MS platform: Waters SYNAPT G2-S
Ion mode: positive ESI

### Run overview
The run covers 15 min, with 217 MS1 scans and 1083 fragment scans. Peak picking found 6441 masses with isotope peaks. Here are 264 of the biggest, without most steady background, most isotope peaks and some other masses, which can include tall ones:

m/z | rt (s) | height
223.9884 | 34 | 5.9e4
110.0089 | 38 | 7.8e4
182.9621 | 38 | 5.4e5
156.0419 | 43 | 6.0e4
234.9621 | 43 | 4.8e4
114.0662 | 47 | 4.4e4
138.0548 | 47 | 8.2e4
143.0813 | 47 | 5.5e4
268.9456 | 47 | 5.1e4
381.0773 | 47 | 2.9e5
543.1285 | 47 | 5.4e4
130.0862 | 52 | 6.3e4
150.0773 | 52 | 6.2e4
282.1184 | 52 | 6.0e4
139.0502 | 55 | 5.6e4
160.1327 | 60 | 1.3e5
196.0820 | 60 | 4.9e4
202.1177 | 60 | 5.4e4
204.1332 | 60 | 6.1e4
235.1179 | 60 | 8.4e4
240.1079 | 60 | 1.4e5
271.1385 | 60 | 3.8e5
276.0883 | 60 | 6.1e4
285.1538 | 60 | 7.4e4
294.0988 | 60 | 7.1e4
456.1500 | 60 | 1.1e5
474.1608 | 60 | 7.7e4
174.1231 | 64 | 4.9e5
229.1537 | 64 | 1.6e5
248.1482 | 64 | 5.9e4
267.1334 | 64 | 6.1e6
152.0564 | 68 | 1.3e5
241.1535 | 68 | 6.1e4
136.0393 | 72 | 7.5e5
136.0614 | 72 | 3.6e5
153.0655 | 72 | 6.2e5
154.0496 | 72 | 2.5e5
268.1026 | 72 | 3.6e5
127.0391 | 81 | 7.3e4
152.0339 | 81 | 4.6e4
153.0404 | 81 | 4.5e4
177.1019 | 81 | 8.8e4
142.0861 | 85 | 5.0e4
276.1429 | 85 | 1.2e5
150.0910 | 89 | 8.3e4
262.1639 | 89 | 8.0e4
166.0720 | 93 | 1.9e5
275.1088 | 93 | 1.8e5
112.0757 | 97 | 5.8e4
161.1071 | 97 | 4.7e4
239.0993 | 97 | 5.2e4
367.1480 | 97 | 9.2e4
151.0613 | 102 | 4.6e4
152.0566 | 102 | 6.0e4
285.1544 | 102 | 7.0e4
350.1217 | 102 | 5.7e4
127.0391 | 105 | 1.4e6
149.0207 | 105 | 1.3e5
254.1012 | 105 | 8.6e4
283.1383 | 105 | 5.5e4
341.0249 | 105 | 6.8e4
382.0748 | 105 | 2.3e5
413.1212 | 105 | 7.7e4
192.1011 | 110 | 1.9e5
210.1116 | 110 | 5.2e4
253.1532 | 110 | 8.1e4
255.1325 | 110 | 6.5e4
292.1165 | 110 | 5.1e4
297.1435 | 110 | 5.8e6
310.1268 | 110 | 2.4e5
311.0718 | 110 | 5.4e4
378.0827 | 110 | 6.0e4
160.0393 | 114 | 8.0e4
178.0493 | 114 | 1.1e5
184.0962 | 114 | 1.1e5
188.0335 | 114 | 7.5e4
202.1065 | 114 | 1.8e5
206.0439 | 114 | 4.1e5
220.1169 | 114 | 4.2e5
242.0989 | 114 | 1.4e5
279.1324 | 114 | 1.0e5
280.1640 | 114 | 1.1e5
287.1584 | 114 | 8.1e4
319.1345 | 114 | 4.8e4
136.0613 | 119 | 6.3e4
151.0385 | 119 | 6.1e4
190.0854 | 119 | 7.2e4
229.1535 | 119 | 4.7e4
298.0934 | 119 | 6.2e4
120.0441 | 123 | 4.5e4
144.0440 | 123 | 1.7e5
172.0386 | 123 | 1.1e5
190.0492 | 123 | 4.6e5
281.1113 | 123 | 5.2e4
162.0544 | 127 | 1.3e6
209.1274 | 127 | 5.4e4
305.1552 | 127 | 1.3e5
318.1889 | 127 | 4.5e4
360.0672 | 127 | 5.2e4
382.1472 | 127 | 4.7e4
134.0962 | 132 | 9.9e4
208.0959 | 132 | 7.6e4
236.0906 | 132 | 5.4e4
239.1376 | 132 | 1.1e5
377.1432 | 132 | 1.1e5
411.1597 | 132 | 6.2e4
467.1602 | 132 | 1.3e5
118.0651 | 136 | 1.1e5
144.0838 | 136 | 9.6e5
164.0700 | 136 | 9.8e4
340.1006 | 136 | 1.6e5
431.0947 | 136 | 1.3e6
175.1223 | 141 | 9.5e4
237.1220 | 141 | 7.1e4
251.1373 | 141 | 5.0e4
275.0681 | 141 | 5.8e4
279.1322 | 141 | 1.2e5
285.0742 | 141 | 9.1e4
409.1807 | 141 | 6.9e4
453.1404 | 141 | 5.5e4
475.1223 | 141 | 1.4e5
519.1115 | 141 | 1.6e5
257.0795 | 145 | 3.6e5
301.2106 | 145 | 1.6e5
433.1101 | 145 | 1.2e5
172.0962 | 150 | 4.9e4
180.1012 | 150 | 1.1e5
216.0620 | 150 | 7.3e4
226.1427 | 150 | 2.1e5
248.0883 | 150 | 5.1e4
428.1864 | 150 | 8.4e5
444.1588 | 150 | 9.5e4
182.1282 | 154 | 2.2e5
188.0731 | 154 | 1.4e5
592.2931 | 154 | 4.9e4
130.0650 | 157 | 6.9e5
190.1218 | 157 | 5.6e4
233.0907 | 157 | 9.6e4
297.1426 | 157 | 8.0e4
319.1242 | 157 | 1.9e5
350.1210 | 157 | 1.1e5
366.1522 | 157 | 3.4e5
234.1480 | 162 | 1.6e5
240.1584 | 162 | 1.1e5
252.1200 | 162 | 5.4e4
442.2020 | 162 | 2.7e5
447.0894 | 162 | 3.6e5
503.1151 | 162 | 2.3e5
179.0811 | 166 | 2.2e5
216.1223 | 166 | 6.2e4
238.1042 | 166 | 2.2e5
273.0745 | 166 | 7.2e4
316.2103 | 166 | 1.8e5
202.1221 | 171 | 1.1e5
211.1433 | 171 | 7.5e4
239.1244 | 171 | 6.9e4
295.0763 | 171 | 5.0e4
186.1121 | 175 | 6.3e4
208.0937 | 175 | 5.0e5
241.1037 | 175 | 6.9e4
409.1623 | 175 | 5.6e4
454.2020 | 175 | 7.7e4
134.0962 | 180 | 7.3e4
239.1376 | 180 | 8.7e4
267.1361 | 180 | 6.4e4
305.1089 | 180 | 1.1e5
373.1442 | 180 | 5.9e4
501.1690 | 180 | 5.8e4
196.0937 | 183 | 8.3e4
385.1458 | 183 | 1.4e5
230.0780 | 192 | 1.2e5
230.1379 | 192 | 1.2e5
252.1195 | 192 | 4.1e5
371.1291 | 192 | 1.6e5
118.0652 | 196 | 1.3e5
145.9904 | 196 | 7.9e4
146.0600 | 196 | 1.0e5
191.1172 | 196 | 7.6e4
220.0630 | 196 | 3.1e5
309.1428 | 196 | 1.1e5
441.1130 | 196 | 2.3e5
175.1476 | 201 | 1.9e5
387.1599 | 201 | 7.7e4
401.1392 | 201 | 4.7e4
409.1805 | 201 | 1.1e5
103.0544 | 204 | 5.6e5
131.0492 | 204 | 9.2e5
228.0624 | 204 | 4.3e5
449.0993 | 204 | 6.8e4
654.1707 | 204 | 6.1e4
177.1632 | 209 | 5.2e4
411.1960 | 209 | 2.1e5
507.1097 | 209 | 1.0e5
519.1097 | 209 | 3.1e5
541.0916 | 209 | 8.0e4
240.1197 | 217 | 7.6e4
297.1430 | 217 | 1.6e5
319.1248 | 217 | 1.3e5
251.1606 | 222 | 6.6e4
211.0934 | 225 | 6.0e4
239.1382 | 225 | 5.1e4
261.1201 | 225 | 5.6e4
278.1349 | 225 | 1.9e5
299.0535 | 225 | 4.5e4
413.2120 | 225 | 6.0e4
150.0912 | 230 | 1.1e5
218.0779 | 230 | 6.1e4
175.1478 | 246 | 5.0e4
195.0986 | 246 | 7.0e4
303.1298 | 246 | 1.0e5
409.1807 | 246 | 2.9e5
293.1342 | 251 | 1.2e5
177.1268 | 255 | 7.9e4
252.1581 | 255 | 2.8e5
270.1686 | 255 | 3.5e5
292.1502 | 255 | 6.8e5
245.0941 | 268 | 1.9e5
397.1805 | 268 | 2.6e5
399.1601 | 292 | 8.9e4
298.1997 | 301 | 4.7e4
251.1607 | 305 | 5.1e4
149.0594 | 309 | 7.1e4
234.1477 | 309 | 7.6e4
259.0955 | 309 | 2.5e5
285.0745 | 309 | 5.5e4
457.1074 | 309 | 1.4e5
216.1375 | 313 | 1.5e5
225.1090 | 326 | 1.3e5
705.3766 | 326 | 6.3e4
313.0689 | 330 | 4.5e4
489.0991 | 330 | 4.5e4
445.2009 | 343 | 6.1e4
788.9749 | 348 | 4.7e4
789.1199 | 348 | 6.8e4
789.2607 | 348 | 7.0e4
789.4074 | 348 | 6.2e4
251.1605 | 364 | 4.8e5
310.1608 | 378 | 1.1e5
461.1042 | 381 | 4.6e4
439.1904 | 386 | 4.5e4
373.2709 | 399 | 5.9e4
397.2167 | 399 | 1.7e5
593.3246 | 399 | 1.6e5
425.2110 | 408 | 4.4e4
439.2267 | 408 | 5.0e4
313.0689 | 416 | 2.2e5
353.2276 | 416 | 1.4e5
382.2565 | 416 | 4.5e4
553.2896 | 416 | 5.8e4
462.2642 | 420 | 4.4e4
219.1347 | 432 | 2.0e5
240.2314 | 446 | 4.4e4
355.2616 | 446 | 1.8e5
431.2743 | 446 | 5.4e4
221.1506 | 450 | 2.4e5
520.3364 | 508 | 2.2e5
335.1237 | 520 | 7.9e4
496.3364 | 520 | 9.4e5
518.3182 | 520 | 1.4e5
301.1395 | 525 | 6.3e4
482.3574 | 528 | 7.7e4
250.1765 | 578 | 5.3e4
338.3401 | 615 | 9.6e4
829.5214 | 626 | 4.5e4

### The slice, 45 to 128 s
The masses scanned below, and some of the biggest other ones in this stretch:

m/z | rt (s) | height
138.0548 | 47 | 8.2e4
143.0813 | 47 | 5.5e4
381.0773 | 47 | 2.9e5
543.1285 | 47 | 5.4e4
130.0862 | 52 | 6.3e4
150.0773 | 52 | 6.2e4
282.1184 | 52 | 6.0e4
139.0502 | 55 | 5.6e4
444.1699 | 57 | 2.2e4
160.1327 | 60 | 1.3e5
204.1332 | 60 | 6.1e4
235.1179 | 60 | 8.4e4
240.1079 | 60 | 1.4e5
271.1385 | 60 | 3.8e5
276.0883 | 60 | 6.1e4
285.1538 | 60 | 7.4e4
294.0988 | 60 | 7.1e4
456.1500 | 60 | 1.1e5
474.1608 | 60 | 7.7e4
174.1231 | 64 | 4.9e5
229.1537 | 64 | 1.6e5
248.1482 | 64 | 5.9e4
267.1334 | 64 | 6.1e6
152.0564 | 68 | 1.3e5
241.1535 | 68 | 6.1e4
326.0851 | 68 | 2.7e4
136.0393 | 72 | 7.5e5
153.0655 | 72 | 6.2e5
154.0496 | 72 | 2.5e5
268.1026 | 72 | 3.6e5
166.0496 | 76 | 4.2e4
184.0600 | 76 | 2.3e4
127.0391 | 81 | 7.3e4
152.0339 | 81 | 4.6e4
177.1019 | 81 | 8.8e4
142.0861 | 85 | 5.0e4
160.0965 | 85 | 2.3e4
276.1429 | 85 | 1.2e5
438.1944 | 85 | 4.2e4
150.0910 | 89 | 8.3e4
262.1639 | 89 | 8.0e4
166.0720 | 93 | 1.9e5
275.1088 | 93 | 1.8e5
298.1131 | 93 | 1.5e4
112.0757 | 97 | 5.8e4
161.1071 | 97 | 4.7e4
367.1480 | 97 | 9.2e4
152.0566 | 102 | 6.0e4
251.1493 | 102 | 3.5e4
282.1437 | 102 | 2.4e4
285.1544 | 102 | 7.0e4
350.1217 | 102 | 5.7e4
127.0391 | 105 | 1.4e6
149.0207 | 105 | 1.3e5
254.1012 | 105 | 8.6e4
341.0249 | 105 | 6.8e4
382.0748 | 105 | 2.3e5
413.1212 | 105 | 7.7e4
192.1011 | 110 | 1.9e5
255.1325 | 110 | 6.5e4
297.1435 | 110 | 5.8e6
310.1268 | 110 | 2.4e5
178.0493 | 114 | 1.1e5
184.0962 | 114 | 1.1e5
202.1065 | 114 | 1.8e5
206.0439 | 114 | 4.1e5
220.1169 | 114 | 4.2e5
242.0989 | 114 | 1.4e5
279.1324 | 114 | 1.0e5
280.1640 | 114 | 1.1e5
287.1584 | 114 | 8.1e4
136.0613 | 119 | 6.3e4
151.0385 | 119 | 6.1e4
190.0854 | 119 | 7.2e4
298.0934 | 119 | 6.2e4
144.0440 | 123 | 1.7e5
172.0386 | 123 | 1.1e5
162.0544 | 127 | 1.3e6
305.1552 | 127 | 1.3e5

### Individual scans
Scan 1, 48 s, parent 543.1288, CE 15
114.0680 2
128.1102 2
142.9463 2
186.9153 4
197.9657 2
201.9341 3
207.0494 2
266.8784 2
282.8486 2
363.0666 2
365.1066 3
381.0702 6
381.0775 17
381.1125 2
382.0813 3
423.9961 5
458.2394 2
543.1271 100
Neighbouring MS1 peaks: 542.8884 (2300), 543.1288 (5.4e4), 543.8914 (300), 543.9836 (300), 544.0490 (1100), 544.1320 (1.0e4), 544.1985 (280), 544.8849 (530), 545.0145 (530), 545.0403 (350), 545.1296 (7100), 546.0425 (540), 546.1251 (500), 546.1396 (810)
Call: Tentative composition C21H28NaO15+. The call may need more than this one scan.

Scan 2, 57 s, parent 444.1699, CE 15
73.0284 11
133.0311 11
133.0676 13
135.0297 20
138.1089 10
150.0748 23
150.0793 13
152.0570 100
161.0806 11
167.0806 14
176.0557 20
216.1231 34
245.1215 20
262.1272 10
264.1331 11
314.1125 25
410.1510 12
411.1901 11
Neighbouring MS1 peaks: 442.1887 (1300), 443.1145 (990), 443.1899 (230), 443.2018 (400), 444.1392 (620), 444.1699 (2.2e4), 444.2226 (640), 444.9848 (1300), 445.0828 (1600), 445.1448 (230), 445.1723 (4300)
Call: By mass alone: 73.0284 C3H5O2+.

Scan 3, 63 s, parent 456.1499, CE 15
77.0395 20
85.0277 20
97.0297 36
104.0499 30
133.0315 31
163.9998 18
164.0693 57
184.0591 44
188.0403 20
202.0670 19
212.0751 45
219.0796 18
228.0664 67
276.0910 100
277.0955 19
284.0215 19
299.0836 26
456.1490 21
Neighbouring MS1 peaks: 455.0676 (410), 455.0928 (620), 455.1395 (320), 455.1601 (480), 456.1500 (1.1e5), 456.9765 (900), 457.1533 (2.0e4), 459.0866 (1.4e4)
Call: Mass differences fit C6H12O6 to 276.0910. By mass alone: 104.0499 C7H6N+, 77.0395 C6H5+.

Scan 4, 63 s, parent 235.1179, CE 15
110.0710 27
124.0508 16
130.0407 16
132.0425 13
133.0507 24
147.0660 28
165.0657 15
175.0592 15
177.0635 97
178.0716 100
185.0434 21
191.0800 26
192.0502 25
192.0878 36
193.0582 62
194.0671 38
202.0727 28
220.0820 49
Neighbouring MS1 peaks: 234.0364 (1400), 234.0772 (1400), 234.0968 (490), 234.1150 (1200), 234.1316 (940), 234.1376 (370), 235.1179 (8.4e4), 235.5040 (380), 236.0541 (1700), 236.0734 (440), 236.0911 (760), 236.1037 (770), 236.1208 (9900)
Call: Not annotated.

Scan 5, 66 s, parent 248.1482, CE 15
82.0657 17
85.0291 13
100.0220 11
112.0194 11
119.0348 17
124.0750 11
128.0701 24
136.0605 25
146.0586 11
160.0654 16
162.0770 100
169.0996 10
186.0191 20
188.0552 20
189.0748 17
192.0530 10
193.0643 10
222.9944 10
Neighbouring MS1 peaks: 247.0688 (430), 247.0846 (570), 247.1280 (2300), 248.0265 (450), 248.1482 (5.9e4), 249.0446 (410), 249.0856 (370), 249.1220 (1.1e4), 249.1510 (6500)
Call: Mass differences fit C3H9N to 189.0748. Ranked ion formulas (unconfirmed): C11H22NO5+ 0.62. If right, neutral C11H21NO5, [M+H]+. Under C11H22NO5+: peaks explained: 189.0748 C8H13O5+, 162.0770 C6H12NO4+, 146.0586 C9H8NO+, 136.0605 C4H10NO4+, 128.0701 C6H10NO2+, 124.0750 C7H10NO+, 119.0348 C4H7O4+, 85.0291 C4H5O2+, 82.0657 C5H8N+.

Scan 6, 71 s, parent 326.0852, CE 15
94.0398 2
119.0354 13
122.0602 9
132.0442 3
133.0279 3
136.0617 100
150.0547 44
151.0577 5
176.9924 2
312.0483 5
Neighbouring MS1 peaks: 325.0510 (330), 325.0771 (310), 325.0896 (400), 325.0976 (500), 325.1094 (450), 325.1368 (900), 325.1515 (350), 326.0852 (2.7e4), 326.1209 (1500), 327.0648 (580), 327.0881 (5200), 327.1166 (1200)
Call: Tentative composition C14H16NO8+.

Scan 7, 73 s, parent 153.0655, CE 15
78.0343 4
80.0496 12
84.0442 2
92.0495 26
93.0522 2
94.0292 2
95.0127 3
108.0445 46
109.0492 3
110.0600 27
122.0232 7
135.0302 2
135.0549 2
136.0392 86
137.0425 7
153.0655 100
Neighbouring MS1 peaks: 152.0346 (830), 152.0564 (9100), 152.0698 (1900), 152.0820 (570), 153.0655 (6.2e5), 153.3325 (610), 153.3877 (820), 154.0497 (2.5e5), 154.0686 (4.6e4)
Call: Best structure, with high confidence: N1-Methyl-2-pyridone-5-carboxamide, Cn1cc(C(N)=O)ccc1=O (C7H8N2O2, [M+H]+). Class: Pyridines and derivatives.
Peaks:
  78.0343 = C5H4N+ loss of C2H5NO2
  80.0496 = C5H6N+ loss of C2H3NO2
  92.0495 = C6H6N+ loss of CH3NO2
  108.0445 = C6H6NO+ loss of CH3NO
  110.0600 = C6H8NO+ loss of HNCO
  122.0232 = C6H4NO2+ loss of CH5N
  136.0392 = C7H6NO2+ loss of NH3
  153.0655 = C7H9N2O2+ precursor
Structure candidates for C7H8N2O2 [M+H]+, most likely first:
  N1-Methyl-2-pyridone-5-carboxamide, Cn1cc(C(N)=O)ccc1=O (92%)
  other (8%)

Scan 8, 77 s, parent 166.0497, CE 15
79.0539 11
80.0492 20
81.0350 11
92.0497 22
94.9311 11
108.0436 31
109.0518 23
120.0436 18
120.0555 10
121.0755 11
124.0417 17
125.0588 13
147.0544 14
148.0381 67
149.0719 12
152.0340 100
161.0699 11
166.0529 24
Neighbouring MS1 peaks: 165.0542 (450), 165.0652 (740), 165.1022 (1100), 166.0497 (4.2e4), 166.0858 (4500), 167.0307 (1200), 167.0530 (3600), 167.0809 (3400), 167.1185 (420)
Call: Ion formula C8H8NO3+; adduct and structure open.
Peaks:
  79.0539 = C6H7+ loss of C2HNO3
  80.0492 = C5H6N+ loss of C3H2O3
  92.0497 = C6H6N+ loss of C2H2O3
  108.0436 = C6H6NO+ loss of C2H2O2
  109.0518 = C6H7NO+•
  120.0436 = C7H6NO+ loss of CH2O2
  148.0381 = C8H6NO2+ loss of H2O
  152.0340 = C7H6NO3+ loss of CH2
Structure candidates for C8H7NO3 [M+H]+, most likely first:
  3-hydroxy-2,3-dihydro-1H-indole-5,6-dione, O=C1C=C2NCC(O)C2=CC1=O (7%)
  Noradrenochrome oxidised, O=C1C=C2C(=NCC2O)CC1=O (5%)
  Formylanthranilic acid, O=CNc1ccccc1C(=O)O (5%)
  other (83%)

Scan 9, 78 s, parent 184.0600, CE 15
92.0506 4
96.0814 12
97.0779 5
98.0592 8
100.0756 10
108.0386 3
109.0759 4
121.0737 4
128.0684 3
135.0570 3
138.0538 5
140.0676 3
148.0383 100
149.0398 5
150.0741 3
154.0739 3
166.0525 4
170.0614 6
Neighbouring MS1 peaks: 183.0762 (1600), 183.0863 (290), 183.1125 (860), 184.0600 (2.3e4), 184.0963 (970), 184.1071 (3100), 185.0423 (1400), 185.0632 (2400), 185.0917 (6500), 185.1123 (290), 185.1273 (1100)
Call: Tentative composition C8H10NO4+.
Peaks:
  96.0814 = C6H10N+ loss of C2O4
  98.0592 = C5H8NO+ loss of C3H2O3
  100.0756 = C5H10NO+ loss of C3O3
  138.0538 = C7H8NO2+ loss of CH2O2
  148.0383 = C8H6NO2+ loss of 2 H2O
Structure candidates for C8H9NO4 [M+H]+, most likely first:
  3-hydroxy-4,5-bis(hydroxymethyl)pyridine-2-carbaldehyde, O=Cc1ncc(CO)c(CO)c1O (19%)
  other (81%)

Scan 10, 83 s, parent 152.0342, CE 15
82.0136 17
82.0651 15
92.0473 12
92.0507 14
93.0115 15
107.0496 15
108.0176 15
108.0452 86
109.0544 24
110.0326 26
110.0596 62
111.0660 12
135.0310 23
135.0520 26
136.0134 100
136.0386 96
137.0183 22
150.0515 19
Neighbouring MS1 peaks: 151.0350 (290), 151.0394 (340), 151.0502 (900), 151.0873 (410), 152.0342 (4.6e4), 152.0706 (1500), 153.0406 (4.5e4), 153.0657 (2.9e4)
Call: Comes out with scan 8, whose fragments include this mass, so it may be a piece broken off in the ion source. Without that clue: Tentative composition C7H6NO3+. May be an in-source fragment. Some main peaks are unassigned, so the spectrum may be mixed.

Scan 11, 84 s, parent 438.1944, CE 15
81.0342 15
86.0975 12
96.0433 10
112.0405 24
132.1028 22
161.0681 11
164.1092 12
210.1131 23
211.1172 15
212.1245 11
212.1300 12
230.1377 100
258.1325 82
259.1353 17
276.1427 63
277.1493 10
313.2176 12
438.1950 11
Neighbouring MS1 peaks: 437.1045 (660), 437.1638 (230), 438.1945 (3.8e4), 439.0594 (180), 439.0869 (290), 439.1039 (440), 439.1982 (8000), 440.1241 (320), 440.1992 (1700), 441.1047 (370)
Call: Ion formula C18H32NO11+; adduct and structure open.
Peaks:
  81.0342 = C5H5O+
  96.0433 = C5H6NO+
  132.1028 = C6H14NO2+
  210.1131 = C11H16NO3+
  211.1172 = C8H19O6+
  230.1377 = C11H20NO4+
  258.1325 = C12H20NO5+
  276.1427 = C12H22NO6+
  438.1950 = C18H32NO11+ precursor
Structure candidates for C18H33NO12 [M+H-H2O]+, most likely first:
  CC(C)CC(NCC1(O)OC(CO)C(OC2OC(CO)C(O)C(O)C2O)C1O)C(=O)O (10%)
  CC(C)CC(NCC1(O)OCC(O)C(OC2OC(CO)C(O)C(O)C2O)C1O)C(=O)O (4%)
  other (86%)

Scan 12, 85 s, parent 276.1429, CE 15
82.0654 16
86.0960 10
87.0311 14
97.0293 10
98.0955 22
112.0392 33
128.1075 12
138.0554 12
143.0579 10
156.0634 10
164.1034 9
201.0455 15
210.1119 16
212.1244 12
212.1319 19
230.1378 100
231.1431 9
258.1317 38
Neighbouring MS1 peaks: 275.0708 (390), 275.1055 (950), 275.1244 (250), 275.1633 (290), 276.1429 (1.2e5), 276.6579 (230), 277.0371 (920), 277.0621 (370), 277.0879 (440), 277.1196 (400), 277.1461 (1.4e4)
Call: Ion formula C12H22NO6+; adduct and structure open.
Peaks:
  82.0654 = C5H8N+
  86.0960 = C5H12N+
  97.0293 = C5H5O2+
  98.0955 = C6H12N+
  112.0392 = C5H6NO2+
  128.1075 = C7H14NO+
  138.0554 = C7H8NO2+
  210.1119 = C11H16NO3+
  230.1378 = C11H20NO4+ loss of CH2O2
  258.1317 = C12H20NO5+ loss of H2O

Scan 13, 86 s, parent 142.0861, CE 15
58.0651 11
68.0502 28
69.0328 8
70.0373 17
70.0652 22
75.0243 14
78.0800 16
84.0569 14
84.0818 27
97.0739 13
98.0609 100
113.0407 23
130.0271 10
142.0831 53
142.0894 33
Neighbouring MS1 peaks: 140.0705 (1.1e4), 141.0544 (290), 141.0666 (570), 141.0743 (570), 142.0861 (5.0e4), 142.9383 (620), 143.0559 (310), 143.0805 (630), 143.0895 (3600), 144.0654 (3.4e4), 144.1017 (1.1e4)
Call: Ion formula C7H12NO2+; adduct and structure open.
Peaks:
  58.0651 = C3H8N+ loss of C4H4O2
  68.0502 = C4H6N+ loss of C3H6O2
  69.0328 = C4H5O+ loss of C3H7NO
  70.0652 = C4H8N+ loss of C3H4O2
  84.0818 = C5H10N+ loss of C2H2O2
  98.0609 = C5H8NO+ loss of C2H4O

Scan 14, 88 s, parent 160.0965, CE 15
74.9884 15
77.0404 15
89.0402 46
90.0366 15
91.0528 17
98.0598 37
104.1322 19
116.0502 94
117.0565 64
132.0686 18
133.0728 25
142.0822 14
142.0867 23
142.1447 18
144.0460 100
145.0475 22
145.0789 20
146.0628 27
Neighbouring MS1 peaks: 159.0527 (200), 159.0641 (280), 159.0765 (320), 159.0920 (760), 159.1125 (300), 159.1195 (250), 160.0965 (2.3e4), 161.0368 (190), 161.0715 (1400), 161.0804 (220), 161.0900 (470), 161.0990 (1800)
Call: Tentative composition C7H14NO3+. Some main peaks are unassigned, so the spectrum may be mixed.

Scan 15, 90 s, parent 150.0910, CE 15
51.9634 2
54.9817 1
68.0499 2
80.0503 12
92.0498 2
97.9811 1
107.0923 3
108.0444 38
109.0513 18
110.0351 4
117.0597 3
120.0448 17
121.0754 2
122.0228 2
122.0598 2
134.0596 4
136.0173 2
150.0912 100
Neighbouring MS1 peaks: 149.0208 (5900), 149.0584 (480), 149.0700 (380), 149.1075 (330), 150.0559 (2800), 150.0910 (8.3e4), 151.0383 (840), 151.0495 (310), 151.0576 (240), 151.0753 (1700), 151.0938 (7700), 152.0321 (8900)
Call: Ion formula C9H12NO+; adduct and structure open.
Peaks:
  68.0499 = C4H6N+ loss of C5H6O
  80.0503 = C5H6N+ loss of C4H6O
  92.0498 = C6H6N+ loss of C3H6O
  108.0444 = C6H6NO+ loss of C3H6
  109.0513 = C6H7NO+•
  120.0448 = C7H6NO+ loss of C2H6
  122.0598 = C7H8NO+ loss of C2H4
  134.0596 = C8H8NO+ loss of CH4
  150.0912 = C9H12NO+ precursor

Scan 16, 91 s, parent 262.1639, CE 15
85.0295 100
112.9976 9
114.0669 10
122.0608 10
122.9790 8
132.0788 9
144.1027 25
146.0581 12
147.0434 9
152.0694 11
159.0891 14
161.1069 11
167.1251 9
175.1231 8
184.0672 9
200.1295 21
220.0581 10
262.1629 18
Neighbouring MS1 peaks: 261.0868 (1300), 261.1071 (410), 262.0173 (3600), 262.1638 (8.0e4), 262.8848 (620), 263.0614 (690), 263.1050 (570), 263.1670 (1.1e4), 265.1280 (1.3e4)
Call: Fragments are those of a acylcarnitine. Mass fits CAR 5:0;O, C12H23NO5, as [M+H]+.
Peaks:
  85.0295 = C4H5O2+
  122.0608 = C7H8NO+
  144.1027 = C7H14NO2+
  262.1629 = C12H24NO5+ precursor

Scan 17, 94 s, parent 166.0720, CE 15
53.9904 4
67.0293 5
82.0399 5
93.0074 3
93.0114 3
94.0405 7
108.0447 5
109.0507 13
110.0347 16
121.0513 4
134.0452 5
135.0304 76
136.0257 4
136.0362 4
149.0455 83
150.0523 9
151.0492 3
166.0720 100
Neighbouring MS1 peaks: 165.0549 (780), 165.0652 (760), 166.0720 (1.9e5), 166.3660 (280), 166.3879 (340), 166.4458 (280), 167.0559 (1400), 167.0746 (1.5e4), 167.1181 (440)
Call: Formula C6H7N5O, ion [M+H]+. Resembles 1-Methylguanine (Cn1c(N)nc2[nH]cnc2c1=O) but not peak for peak; possibly an isomer.
Peaks:
  67.0293 = C3H3N2+ loss of C3H5N3O
  82.0399 = C3H4N3+ loss of C3H4N2O
  93.0074 = C4HN2O+ loss of C2H7N3
  94.0405 = C4H4N3+ loss of C2H4N2O
  109.0507 = C4H5N4+ loss of C2H3NO
  110.0347 = C4H4N3O+ loss of C2H4N2
  121.0513 = C5H5N4+ loss of CH3NO
  134.0452 = C5H4N5+ loss of CH4O
  135.0304 = C5H3N4O+ loss of CH5N
  149.0455 = C6H5N4O+ loss of NH3
  166.0720 = C6H8N5O+ precursor

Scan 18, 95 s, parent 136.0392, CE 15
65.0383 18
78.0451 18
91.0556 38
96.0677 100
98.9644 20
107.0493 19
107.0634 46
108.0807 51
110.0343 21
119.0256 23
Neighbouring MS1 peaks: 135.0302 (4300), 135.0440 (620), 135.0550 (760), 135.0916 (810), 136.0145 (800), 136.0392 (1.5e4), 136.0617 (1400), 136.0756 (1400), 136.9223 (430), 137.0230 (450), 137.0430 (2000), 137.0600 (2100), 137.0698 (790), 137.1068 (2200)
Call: This mass peaks at the same time as that of scan 7, and the two masses fit one molecule, C7H8N2O2, as [M+H]+ there and [M+H-NH3]+ here. Going by this scan only: By mass alone: 65.0383 C5H5+.

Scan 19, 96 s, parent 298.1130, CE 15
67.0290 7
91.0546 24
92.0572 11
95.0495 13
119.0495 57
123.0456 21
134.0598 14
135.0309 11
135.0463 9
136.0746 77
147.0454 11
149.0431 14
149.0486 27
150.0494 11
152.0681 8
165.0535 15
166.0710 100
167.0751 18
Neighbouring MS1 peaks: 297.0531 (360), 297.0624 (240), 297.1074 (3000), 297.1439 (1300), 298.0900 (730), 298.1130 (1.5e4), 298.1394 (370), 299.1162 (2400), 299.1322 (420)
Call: Tentative composition C11H16N5O5+. Class: Purine nucleosides.
Peaks:
  67.0290 = C3H3N2+
  91.0546 = C7H7+
  95.0495 = C6H7O+
  119.0495 = C8H7O+
  134.0598 = C8H8NO+
  135.0309 = C5H3N4O+
  136.0746 = C8H10NO+

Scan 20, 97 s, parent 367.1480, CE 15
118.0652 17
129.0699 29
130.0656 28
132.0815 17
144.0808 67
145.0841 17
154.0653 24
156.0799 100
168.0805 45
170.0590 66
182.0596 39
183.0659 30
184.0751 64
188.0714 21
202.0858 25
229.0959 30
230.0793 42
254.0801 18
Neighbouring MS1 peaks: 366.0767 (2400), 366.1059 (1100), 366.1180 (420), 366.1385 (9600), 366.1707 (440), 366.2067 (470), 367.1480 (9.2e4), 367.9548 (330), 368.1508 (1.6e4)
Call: The ion at 184.0751 would be the monomer if this is a proton-bound dimer. Ranked ion formulas (unconfirmed): C17H23N2O7+ 0.69. If right, neutral C17H22N2O7, [M+H]+. Under C17H23N2O7+: assigned ions: 254.0801 C15H12NO3+, 230.0793 C13H12NO3+, 229.0959 C13H13N2O2+, 202.0858 C12H12NO2+, 188.0714 C11H10NO2+, 184.0751 C12H10NO+, 183.0659 C9H11O4+, 182.0596 C12H8NO+, 170.0590 C11H8NO+, 168.0805 C12H10N+, 156.0799 C11H10N+, 154.0653 C11H8N+, 144.0808 C10H10N+, 132.0815 C9H10N+, 130.0656 C9H8N+, 129.0699 C10H9+, 118.0652 C8H8N+.

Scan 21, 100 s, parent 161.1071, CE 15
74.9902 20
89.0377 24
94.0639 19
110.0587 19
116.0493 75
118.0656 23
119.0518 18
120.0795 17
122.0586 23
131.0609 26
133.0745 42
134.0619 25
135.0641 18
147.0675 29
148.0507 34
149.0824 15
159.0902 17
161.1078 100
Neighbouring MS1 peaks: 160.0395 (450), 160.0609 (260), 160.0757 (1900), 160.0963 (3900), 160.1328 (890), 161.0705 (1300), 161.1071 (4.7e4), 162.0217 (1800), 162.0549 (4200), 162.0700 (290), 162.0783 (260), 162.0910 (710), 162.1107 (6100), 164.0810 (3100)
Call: Tentative composition C10H13N2+.

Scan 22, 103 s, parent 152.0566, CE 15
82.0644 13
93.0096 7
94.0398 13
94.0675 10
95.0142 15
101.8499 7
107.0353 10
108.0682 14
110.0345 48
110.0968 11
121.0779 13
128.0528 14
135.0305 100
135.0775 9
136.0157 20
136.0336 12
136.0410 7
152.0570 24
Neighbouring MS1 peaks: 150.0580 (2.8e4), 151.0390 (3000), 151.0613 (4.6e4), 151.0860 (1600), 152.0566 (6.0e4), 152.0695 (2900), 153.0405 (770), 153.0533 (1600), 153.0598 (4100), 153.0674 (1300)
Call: Ion formula C5H6N5O+; adduct and structure open.
Peaks:
  94.0398 = C4H4N3+ loss of CH2N2O
  107.0353 = C4H3N4+ loss of CH3NO
  110.0345 = C4H4N3O+ loss of CH2N2
  135.0305 = C5H3N4O+ loss of NH3
  152.0570 = C5H6N5O+ precursor

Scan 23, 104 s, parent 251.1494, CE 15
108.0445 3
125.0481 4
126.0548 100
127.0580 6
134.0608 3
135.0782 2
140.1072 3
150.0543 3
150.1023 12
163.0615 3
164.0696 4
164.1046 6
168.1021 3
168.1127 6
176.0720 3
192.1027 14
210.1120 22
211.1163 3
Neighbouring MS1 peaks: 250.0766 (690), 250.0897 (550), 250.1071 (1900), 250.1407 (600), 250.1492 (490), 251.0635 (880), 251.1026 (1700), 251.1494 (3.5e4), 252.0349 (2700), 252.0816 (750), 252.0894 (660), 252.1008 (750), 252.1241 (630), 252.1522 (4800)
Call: Ranked ion formulas (unconfirmed): C12H19N4O2+ 0.43.

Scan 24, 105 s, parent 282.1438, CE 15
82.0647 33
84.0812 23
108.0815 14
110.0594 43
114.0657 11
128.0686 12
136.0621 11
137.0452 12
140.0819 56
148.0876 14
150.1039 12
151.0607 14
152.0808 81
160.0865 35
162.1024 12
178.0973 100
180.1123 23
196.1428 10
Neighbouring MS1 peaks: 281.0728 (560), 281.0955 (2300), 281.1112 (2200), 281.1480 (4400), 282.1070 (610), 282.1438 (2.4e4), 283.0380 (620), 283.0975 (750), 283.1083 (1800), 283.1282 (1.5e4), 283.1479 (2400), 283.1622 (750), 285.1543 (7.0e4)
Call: Mass differences fit C5H8O4 to 150.1039. By mass alone: 108.0815 C7H10N+, 84.0812 C5H10N+, 82.0647 C5H8N+. Ranked ion formulas (unconfirmed): C13H20N3O4+ 0.49.

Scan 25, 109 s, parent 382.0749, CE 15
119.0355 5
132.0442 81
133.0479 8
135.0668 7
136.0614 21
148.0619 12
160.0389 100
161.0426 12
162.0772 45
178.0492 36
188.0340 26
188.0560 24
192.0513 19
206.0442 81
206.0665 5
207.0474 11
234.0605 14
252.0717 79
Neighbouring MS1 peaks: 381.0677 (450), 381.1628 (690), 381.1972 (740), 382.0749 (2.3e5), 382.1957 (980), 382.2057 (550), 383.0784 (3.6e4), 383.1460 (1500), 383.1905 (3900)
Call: Likely formula C16H15NO10 ([M+H]+, ion C16H16NO10+).
Peaks:
  132.0442 = C8H6NO+
  136.0614 = C4H10NO4+
  160.0389 = C9H6NO2+
  178.0492 = C9H8NO3+
  188.0340 = C10H6NO3+
  188.0560 = C7H10NO5+
  192.0513 = C6H10NO6+
  206.0442 = C10H8NO4+
  234.0605 = C8H12NO7+

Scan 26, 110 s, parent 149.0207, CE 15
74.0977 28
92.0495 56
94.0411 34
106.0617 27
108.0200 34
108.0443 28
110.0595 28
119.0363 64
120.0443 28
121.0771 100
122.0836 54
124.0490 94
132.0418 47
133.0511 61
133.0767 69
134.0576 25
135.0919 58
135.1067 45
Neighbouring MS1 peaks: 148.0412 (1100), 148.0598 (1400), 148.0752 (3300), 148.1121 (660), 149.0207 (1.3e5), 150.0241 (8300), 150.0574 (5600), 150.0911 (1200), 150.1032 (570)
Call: No confident match or formula.

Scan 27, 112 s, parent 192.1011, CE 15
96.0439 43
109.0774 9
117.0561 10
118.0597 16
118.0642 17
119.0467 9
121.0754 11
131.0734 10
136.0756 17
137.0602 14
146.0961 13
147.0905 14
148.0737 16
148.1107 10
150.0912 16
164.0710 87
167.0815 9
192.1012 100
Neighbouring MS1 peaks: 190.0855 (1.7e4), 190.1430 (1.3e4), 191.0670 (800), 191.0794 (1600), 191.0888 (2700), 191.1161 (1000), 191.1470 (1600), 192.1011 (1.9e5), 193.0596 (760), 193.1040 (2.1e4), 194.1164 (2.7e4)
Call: Ion formula C11H14NO2+; adduct and structure open.
Peaks:
  96.0439 = C5H6NO+ loss of C6H8O
  117.0561 = C8H7N+•
  118.0642 = C8H8N+ loss of C3H6O2
  131.0734 = C9H9N+•
  136.0756 = C8H10NO+ loss of C3H4O
  137.0602 = C8H9O2+ loss of C3H5N
  146.0961 = C10H12N+ loss of CH2O2
  148.1107 = C10H14N+ loss of CO2
  150.0912 = C9H12NO+ loss of C2H2O
  164.0710 = C9H10NO2+ loss of C2H4
  192.1012 = C11H14NO2+ precursor

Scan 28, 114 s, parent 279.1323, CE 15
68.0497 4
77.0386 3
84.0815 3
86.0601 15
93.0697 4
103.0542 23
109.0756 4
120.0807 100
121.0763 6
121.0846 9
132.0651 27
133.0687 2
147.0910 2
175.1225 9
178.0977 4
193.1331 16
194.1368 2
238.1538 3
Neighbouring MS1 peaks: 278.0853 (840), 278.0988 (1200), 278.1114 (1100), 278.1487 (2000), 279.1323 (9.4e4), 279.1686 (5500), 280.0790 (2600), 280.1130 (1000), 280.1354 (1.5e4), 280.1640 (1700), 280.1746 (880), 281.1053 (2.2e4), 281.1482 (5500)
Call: Likely formula C14H18N2O4 ([M+H]+, ion C14H19N2O4+). Class: Carboxylic acids and derivatives.
Peaks:
  86.0601 = C4H8NO+
  103.0542 = C8H7+
  109.0756 = C6H9N2+
  120.0807 = C8H10N+
  121.0763 = C7H9N2+
  132.0651 = C5H10NO3+
  175.1225 = C11H15N2+
  193.1331 = C11H17N2O+ loss of C3H2O3

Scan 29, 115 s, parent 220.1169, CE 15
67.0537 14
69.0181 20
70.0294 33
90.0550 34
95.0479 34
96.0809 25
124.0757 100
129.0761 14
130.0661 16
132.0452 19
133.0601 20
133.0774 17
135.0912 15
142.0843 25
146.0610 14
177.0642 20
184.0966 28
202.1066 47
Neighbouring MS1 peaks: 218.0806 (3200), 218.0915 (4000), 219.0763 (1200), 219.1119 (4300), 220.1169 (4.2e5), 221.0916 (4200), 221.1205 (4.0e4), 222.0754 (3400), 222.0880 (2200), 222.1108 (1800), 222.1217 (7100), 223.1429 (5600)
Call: [M+H]+ of C9H17NO5; best candidate, uncertain: pantothenic acid, CC(C)(CO)C(O)C(=O)NCCC(=O)O.
Peaks:
  67.0537 = C5H7+
  70.0294 = C3H4NO+
  90.0550 = C3H8NO2+
  95.0479 = C6H7O+
  96.0809 = C6H10N+
  124.0757 = C7H10NO+
  130.0661 = C9H8N+
  132.0452 = C8H6NO+
  184.0966 = C9H14NO3+ loss of 2 H2O
  202.1066 = C9H16NO4+ loss of H2O
Structure candidates for C9H17NO5 [M+H]+, most likely first:
  pantothenic acid, CC(C)(CO)C(O)C(=O)NCCC(=O)O (58%)
  3-[(2,4-dihydroxy-4-methylpentanoyl)amino]propanoic acid, CC(C)(O)CC(O)C(=O)NCCC(=O)O (4%)
  other (38%)

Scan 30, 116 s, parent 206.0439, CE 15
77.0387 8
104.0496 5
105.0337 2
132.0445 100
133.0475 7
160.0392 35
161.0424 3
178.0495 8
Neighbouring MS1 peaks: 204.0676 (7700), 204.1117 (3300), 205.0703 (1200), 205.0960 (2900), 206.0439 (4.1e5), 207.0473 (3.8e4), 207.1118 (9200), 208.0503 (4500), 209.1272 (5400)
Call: [M+H]+, C10H7NO4, O=C(O)c1cc(O)c2cccc(O)c2n1, xanthurenic acid [level 2] Isomers are not excluded. Belongs to Quinolines and derivatives.
Peaks:
  104.0496 = C7H6N+
  105.0337 = C7H5O+
  132.0445 = C8H6NO+ loss of C2H2O3
  160.0392 = C9H6NO2+ loss of CH2O2
  178.0495 = C9H8NO3+ loss of CO

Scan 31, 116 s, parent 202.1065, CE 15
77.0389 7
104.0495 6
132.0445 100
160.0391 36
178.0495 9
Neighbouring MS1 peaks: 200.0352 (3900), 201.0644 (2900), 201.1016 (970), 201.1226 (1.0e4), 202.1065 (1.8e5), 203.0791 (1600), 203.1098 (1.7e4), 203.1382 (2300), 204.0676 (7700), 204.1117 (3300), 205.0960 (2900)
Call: Appears at about the same time as scan 29, and the two masses fit one molecule, C9H17NO5, as [M+H]+ there and [M+H-H2O]+ here. The ion is then C9H16NO4+.
Peaks:
  77.0389 = C6H5+
  104.0495 = C7H6N+
  132.0445 = C8H6NO+

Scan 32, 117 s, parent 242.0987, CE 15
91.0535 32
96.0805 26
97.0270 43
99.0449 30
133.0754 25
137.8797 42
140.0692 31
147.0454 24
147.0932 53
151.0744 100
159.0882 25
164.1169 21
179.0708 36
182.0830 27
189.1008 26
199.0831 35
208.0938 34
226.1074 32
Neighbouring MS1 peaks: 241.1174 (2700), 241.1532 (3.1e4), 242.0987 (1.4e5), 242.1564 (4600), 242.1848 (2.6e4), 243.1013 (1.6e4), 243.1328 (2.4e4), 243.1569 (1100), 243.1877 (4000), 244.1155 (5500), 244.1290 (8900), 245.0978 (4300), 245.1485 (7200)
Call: Appears at about the same time as scan 29, and the two masses fit one molecule, C9H17NO5, as [M+H]+ there and [M+Na]+ here. So this ion is probably C9H17NNaO5+.

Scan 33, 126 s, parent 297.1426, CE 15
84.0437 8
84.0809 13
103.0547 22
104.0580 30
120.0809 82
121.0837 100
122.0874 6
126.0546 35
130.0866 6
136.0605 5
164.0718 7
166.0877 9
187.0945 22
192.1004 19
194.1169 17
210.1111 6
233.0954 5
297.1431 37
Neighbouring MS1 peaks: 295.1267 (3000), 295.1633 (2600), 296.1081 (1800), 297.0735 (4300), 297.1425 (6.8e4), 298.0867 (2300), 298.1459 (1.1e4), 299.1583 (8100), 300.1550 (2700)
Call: Tentative composition C14H21N2O5+.
Peaks:
  84.0437 = C4H6NO+
  84.0809 = C5H10N+
  103.0547 = C8H7+
  120.0809 = C8H10N+
  126.0546 = C6H8NO2+
  130.0866 = C6H12NO2+
  136.0605 = C4H10NO4+
  192.1004 = C11H14NO2+
  194.1169 = C11H16NO2+
  210.1111 = C11H16NO3+ loss of C3H5NO2
  297.1431 = C14H21N2O5+ precursor

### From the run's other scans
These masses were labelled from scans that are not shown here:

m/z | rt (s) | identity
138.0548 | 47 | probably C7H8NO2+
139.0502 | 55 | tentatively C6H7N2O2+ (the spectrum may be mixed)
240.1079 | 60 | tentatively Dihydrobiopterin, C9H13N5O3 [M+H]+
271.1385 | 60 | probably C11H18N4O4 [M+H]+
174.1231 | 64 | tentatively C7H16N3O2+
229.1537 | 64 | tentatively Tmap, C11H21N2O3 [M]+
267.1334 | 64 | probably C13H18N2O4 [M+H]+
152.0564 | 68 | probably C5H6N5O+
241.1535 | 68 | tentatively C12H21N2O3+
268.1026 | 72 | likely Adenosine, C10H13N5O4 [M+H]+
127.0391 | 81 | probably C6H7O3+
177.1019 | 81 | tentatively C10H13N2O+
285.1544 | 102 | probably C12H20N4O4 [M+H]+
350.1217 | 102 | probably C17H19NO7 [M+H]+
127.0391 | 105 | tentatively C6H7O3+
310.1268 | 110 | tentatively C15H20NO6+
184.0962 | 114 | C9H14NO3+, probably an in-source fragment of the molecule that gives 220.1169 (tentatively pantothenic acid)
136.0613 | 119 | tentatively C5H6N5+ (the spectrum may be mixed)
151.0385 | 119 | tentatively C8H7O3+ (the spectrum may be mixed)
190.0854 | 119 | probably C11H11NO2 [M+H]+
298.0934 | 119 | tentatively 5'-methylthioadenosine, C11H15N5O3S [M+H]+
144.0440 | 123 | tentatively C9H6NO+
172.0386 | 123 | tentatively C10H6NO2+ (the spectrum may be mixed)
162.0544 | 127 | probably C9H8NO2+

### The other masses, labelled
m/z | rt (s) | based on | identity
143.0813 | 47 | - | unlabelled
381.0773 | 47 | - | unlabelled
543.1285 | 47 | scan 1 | tentatively C21H28NaO15+
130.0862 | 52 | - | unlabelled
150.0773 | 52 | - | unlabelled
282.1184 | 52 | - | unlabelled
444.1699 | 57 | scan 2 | unlabelled
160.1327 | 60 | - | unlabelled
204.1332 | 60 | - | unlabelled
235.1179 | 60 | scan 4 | unlabelled
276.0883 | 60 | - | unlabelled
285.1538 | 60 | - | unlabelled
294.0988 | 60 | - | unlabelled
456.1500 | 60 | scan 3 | unlabelled
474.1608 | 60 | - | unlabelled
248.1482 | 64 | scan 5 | unlabelled
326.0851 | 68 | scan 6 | tentatively C14H16NO8+
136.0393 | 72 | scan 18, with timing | probably [M+H-NH3]+ of the molecule that gives 153.0655 (N1-Methyl-2-pyridone-5-carboxamide)
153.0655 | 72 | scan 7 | N1-Methyl-2-pyridone-5-carboxamide, C7H8N2O2 [M+H]+
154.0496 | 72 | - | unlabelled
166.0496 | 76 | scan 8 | C8H8NO3+
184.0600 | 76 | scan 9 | tentatively C8H10NO4+
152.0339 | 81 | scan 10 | tentatively C7H6NO3+ (the spectrum may be mixed)
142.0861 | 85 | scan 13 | C7H12NO2+
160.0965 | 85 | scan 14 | tentatively C7H14NO3+ (the spectrum may be mixed)
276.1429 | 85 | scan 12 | C12H22NO6+
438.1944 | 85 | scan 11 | C18H32NO11+
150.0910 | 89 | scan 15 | C9H12NO+
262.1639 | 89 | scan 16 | CAR 5:0;O, C12H23NO5 [M+H]+
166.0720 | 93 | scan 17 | tentatively 1-Methylguanine or an isomer, C6H7N5O [M+H]+
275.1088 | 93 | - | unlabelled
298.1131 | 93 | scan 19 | tentatively C11H16N5O5+
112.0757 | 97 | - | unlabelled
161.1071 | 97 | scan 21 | tentatively C10H13N2+
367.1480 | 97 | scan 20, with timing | probably [M+NH4]+ of the molecule that gives 350.1217 (C17H19NO7)
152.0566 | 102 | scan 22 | C5H6N5O+
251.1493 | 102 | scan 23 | unlabelled
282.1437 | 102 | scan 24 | unlabelled
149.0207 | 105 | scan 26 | unlabelled
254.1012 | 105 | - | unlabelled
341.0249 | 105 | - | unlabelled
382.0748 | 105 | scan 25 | probably C16H15NO10 [M+H]+
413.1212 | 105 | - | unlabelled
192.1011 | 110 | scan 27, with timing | C11H14NO2+, probably an in-source fragment of the molecule that gives 297.1435 (tentatively C14H21N2O5+)
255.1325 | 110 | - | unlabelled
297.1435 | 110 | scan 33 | tentatively C14H21N2O5+
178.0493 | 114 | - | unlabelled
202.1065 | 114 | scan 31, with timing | probably [M+H-H2O]+ of the molecule that gives 220.1169 (tentatively pantothenic acid)
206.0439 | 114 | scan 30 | putatively xanthurenic acid, C10H7NO4 [M+H]+
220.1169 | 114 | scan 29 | tentatively pantothenic acid, C9H17NO5 [M+H]+
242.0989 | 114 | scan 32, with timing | probably [M+Na]+ of the molecule that gives 220.1169 (tentatively pantothenic acid)
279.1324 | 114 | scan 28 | probably C14H18N2O4 [M+H]+
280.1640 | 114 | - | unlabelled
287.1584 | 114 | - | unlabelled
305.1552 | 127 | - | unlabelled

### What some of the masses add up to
- At 72 s, 2 masses probably come from one molecule, N1-Methyl-2-pyridone-5-carboxamide (C7H8N2O2): 153.0655 [M+H]+ and 136.0393 [M+H-NH3]+.
- At 102 s, 2 masses probably come from one molecule, C17H19NO7: 350.1217 [M+H]+ and 367.1480 [M+NH4]+.
- At 114 s, 4 masses probably come from one molecule, tentatively pantothenic acid (C9H17NO5): 220.1169 [M+H]+, 242.0989 [M+Na]+, 202.1065 [M+H-H2O]+ and 184.0962 fragment.